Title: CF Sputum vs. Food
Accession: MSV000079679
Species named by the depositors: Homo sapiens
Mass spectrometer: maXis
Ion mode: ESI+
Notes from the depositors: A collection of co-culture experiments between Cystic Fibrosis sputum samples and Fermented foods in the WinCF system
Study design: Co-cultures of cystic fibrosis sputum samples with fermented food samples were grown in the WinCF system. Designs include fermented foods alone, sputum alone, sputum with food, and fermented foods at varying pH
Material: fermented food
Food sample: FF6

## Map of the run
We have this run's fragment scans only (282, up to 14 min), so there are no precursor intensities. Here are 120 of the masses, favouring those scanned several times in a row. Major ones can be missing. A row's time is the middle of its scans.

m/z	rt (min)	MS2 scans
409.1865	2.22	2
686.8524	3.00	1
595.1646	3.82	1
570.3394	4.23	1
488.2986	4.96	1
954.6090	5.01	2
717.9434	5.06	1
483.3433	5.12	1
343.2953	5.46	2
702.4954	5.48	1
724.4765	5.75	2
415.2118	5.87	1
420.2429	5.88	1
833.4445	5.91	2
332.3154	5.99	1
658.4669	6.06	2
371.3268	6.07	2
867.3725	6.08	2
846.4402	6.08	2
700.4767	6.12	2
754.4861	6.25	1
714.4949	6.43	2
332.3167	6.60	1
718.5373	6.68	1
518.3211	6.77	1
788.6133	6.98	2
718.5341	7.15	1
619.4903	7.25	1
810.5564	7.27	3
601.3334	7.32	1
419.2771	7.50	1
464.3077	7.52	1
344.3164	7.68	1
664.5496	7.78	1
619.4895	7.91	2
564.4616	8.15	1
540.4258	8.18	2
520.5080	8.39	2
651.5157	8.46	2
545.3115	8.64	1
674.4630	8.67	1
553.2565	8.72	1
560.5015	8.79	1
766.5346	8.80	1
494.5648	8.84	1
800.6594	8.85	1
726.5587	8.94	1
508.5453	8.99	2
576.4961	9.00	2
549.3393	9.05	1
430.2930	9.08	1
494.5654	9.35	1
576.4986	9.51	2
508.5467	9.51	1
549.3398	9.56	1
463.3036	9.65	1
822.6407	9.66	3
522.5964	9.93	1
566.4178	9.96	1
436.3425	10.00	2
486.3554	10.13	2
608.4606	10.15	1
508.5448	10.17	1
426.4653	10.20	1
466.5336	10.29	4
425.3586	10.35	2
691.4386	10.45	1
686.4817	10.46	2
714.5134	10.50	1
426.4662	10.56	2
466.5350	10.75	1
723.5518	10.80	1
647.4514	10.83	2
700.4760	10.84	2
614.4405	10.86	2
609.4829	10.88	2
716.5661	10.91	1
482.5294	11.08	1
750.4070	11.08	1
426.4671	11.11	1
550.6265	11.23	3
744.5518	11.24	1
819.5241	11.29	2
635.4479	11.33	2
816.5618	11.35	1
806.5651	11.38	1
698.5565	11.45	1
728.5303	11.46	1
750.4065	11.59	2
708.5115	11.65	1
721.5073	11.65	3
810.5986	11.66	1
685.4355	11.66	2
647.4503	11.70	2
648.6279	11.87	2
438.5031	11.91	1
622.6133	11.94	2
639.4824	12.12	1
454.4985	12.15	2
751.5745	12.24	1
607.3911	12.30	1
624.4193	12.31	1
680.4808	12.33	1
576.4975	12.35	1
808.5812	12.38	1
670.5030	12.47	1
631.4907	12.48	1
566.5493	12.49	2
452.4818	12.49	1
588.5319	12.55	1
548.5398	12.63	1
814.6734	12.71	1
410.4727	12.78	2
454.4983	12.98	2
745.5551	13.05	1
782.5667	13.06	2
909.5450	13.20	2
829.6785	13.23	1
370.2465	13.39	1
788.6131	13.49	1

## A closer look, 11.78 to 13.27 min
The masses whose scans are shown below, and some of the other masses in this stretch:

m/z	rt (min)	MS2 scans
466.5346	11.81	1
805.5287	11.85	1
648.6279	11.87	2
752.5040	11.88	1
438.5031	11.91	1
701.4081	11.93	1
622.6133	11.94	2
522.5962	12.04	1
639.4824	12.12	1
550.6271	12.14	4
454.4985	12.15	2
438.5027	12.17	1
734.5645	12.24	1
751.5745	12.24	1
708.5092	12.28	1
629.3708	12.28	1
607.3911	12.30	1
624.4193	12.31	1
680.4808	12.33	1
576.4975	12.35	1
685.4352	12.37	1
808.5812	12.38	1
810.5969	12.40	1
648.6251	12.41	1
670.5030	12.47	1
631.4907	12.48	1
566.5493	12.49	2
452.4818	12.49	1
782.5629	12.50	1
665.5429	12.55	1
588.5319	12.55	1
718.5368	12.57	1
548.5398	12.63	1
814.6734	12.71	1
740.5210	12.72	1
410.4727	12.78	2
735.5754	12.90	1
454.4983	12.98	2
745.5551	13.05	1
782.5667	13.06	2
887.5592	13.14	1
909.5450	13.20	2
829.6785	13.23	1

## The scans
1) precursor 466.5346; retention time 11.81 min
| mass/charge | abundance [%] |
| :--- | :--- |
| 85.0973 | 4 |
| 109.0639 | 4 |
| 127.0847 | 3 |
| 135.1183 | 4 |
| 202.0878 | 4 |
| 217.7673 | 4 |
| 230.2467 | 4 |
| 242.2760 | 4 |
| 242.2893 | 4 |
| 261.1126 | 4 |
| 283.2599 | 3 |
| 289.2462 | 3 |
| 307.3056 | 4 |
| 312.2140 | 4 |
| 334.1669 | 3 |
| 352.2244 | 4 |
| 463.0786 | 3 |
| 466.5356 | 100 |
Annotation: Ion formula probably C32H68N+. A better scan would help confirm this.

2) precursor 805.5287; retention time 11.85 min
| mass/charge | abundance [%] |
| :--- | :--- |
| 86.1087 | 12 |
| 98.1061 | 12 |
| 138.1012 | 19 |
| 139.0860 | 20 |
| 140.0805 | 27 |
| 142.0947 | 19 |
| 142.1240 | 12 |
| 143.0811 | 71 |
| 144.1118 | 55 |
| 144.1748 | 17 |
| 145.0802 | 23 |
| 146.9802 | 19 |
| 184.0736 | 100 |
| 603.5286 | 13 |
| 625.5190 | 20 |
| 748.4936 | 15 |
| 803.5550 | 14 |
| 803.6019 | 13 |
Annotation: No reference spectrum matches. Formula: undetermined. Small ions: 144.1748 C9H22N+, 143.0811 C6H11N2O2+.

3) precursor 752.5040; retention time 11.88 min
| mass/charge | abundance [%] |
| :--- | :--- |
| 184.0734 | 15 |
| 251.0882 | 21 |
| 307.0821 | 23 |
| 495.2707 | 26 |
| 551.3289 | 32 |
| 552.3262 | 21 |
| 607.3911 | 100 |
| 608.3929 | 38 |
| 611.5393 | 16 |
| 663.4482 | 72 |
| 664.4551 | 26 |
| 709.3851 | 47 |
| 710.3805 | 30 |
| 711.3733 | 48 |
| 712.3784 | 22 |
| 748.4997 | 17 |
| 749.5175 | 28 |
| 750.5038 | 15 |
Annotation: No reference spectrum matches. Formula: undetermined.

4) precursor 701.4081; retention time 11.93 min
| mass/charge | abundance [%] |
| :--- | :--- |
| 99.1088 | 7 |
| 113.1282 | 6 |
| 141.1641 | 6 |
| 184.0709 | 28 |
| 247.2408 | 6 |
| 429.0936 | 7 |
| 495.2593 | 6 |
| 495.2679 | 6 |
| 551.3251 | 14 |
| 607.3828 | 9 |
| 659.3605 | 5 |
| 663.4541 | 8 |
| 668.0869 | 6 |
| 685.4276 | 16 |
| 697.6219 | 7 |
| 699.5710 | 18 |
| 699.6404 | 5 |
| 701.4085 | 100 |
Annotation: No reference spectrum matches. Formula: undetermined. Losses from the precursor: C3H6 to 659.3605. Small ions: 141.1641 C10H21+.

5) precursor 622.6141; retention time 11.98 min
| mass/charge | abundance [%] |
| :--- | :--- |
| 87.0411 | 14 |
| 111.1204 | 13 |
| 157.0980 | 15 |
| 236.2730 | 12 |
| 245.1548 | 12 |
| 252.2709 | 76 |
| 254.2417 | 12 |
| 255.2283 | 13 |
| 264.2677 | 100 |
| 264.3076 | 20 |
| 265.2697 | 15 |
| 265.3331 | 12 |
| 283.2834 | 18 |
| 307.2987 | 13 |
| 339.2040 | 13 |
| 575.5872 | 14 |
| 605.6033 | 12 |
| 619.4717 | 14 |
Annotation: Likely the lipid Cer 40:1;O2 (C40H79NO3, [M+H]+).

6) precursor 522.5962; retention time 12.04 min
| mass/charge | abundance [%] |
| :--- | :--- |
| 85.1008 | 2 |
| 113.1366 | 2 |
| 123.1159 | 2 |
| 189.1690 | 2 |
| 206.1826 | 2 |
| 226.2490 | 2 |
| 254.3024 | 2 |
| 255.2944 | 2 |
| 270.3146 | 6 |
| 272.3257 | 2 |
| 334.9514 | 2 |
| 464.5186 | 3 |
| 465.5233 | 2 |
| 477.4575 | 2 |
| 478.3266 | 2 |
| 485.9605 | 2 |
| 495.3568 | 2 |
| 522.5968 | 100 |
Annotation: Ion formula probably C36H76N+.

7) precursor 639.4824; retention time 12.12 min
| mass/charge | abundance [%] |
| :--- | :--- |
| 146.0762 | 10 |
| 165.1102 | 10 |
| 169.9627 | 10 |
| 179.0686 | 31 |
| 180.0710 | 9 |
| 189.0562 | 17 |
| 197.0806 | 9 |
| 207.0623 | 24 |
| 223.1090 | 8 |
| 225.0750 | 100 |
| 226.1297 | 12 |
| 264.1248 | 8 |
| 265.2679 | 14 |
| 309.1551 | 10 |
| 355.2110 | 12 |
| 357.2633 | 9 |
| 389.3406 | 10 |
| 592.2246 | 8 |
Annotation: Ion formula probably C37H67O8+. This ion alone may not settle the call.

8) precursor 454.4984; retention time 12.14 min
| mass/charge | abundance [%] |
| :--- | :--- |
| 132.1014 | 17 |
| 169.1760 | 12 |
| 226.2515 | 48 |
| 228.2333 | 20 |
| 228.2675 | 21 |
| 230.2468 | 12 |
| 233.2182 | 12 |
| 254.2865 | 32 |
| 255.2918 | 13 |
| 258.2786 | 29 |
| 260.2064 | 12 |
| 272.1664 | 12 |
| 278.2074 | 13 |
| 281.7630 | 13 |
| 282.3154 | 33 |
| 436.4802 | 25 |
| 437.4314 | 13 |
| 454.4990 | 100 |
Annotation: Ion formula probably C30H64NO+.

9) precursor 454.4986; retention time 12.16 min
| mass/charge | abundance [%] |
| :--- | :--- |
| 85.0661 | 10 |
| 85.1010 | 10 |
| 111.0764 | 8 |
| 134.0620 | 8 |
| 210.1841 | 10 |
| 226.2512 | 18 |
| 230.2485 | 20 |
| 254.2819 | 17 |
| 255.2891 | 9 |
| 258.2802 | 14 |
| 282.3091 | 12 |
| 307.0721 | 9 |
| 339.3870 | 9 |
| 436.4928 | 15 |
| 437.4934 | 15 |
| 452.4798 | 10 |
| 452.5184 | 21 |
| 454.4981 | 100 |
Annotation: Ion formula probably C30H64NO+.

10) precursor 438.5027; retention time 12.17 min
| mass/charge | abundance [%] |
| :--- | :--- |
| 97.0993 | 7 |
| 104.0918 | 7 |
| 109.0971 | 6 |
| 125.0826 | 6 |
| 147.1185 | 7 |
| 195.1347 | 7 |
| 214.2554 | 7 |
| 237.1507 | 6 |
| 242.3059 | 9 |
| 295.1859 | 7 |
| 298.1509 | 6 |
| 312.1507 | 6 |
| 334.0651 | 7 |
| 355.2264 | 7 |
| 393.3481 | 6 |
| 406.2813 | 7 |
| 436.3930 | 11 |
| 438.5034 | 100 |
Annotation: Ion formula probably C30H64N+.

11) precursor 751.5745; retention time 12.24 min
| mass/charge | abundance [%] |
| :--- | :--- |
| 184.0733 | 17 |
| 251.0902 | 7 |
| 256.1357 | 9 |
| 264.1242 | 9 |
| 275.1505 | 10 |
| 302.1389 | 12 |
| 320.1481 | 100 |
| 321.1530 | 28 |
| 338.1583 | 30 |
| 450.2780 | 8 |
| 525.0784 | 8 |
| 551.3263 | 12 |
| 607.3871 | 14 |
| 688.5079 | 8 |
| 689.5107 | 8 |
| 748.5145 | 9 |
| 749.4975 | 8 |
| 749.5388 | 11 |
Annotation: Ion formula probably C43H80N2O6P+.

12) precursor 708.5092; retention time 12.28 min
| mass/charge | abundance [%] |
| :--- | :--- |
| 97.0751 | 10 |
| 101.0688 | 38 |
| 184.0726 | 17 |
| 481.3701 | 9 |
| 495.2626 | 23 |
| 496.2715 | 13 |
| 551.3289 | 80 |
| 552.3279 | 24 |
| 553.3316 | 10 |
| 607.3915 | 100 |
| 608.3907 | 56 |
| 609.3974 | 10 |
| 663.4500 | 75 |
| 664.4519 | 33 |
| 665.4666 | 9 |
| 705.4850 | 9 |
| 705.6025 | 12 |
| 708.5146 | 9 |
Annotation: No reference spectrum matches. Formula candidates: C37H76NO7P2+ 0.11. Losses from the precursor: C2H7N to 663.4500.

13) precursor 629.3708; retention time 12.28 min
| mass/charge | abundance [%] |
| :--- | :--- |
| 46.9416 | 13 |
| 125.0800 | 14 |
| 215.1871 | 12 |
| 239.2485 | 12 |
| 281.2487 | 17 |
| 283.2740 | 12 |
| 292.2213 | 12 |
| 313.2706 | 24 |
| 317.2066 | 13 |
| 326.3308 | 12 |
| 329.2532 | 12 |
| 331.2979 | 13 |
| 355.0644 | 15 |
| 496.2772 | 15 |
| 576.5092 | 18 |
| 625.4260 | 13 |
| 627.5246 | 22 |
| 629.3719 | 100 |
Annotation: Ion formula probably C38H55NaO4P+. This ion alone may not settle the call. Much of the strong signal is not assigned to this ion.

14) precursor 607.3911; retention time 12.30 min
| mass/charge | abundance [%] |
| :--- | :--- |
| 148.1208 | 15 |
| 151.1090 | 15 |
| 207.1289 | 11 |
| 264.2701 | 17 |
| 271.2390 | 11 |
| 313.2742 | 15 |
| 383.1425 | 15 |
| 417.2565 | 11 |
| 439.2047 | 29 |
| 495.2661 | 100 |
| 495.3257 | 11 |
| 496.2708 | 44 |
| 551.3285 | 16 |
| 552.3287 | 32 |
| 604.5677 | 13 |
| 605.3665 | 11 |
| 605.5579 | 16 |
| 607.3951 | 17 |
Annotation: Ion formula probably C38H56O4P+. A better scan would help confirm this.

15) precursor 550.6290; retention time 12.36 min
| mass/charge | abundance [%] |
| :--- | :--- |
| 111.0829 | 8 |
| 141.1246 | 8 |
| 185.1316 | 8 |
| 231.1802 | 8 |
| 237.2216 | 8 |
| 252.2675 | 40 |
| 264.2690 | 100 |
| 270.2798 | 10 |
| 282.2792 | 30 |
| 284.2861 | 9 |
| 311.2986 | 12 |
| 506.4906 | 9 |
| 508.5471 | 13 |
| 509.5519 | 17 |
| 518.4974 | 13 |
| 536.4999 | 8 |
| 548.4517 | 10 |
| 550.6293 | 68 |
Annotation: Ion formula probably C38H80N+.

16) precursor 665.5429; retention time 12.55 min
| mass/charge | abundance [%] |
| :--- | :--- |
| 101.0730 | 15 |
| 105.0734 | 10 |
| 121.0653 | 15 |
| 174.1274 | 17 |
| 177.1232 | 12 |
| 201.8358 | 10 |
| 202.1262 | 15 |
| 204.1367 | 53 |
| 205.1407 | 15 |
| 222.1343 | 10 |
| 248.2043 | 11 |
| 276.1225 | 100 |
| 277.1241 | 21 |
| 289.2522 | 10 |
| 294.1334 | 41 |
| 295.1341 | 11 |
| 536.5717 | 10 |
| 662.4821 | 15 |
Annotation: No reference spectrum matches. Formula: undetermined. Small ions: 174.1274 C12H16N+, 121.0653 C8H9O+.

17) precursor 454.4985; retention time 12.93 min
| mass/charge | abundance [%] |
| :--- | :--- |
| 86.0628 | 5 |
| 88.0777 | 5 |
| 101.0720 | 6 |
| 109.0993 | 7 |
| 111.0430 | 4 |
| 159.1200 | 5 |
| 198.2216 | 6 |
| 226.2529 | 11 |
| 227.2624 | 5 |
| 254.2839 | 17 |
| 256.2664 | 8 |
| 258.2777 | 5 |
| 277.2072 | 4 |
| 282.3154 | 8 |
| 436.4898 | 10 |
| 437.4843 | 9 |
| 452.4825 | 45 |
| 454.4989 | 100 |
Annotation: Ion formula probably C30H64NO+.

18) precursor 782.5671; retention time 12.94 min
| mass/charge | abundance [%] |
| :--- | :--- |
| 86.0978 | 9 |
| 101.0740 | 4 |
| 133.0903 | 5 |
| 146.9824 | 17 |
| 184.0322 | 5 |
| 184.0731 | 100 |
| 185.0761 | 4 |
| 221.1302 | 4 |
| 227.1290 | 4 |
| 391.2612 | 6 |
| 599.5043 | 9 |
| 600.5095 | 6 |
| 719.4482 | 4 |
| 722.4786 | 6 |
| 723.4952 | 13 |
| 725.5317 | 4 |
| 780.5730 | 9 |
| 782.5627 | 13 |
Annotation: Likely formula C44H80NO8P ([M+H]+, ion C44H81NO8P+). Estimated probability 0.77. Likely class: Glycerophospholipids.
Fragment ions:
m/z 184.0731 C5H15NO4P+
m/z 221.1302 C10H22O3P+
m/z 227.1290 C12H19O4+
m/z 391.2612 C20H40O5P+
m/z 599.5043 C39H67O4+
m/z 600.5095 C35H71NO4P+
m/z 723.4952 C41H72O8P+
m/z 782.5627 precursor

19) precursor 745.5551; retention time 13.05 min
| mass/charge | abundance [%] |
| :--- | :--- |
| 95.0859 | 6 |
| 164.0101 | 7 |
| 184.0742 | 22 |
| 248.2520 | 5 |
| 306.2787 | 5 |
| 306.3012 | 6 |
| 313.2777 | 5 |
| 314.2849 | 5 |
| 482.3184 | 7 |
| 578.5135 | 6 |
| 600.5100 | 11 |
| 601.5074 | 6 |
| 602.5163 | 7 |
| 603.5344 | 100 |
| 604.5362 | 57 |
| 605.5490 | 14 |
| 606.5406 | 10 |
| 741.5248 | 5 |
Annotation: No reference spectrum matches. Formula: undetermined. Losses from the precursor: C2H8NO4P to 604.5362. Small ions: 95.0859 C7H11+.

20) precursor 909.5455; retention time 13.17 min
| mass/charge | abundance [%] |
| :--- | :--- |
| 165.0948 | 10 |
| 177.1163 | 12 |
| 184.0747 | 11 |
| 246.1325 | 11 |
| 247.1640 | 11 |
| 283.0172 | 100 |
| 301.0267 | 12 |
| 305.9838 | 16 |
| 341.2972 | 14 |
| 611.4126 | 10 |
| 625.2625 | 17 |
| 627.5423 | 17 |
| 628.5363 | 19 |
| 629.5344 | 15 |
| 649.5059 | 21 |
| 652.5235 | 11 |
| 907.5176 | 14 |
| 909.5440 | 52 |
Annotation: Likely formula C47H83O13P ([M+Na]+, ion C47H83NaO13P+). Estimated probability 0.74.
Fragment ions:
m/z 611.4126 C32H60NaO9+
m/z 629.5344 C37H73O7+
m/z 649.5059 C39H69O7+
m/z 909.5440 precursor

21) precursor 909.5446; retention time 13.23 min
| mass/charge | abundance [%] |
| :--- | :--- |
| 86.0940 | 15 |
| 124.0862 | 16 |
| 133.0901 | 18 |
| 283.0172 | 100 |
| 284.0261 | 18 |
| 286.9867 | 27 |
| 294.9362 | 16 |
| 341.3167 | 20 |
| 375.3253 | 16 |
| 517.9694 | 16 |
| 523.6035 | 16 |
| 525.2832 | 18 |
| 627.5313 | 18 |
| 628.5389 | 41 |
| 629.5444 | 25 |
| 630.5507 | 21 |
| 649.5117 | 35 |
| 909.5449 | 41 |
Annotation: Likely formula C47H83O13P ([M+Na]+, ion C47H83NaO13P+). Estimated probability 0.74.
Fragment ions:
m/z 627.5313 C39H72NaO4+
m/z 909.5449 precursor

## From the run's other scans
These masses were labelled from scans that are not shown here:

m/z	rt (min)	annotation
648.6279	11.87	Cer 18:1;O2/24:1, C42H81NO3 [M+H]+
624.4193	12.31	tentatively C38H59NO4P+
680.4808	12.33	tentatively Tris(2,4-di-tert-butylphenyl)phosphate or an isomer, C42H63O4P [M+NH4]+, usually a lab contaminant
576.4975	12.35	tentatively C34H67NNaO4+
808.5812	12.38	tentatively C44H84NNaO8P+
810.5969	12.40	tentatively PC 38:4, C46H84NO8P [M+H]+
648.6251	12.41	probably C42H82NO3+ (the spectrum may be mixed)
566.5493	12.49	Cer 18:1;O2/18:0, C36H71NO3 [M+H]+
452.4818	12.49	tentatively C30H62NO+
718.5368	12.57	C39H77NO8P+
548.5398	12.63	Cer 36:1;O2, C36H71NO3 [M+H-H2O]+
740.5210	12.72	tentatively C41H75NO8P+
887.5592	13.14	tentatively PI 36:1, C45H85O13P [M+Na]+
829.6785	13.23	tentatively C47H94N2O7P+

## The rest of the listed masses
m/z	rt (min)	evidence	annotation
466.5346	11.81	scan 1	tentatively C32H68N+
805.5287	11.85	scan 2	no label
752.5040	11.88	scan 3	no label
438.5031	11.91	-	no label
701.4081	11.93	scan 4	no label
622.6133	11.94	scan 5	likely Cer 40:1;O2, C40H79NO3 [M+H]+
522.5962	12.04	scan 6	tentatively C36H76N+
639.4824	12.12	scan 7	tentatively C37H67O8+
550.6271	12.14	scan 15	tentatively C38H80N+
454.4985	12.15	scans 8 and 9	tentatively C30H64NO+
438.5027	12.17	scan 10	tentatively C30H64N+
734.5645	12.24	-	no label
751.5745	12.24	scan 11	tentatively C43H80N2O6P+
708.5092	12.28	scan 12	no label
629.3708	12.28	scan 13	tentatively C38H55NaO4P+ (the spectrum may be mixed)
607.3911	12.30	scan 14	tentatively C38H56O4P+
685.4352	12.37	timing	probably [M+Na]+ of the molecule that gives 680.4808 (tentatively Tris(2,4-di-tert-butylphenyl)phosphate or an isomer), usually a lab contaminant
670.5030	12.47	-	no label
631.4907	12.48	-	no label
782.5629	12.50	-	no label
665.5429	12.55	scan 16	no label
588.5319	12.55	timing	probably [M+Na]+ of the molecule that gives 566.5493 (Cer 18:1;O2/18:0)
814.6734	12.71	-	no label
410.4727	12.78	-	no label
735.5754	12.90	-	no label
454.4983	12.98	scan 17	tentatively C30H64NO+
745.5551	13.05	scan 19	no label
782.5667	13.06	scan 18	probably C44H80NO8P [M+H]+
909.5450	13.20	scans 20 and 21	probably C47H83O13P [M+Na]+

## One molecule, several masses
- At 12.33 min, 2 masses probably come from one molecule, tentatively Tris(2,4-di-tert-butylphenyl)phosphate or an isomer (C42H63O4P), usually a lab contaminant: 680.4808 [M+NH4]+ and 685.4352 [M+Na]+.
- At 12.49 min, 2 masses probably come from one molecule, Cer 18:1;O2/18:0 (C36H71NO3): 566.5493 [M+H]+ and 588.5319 [M+Na]+.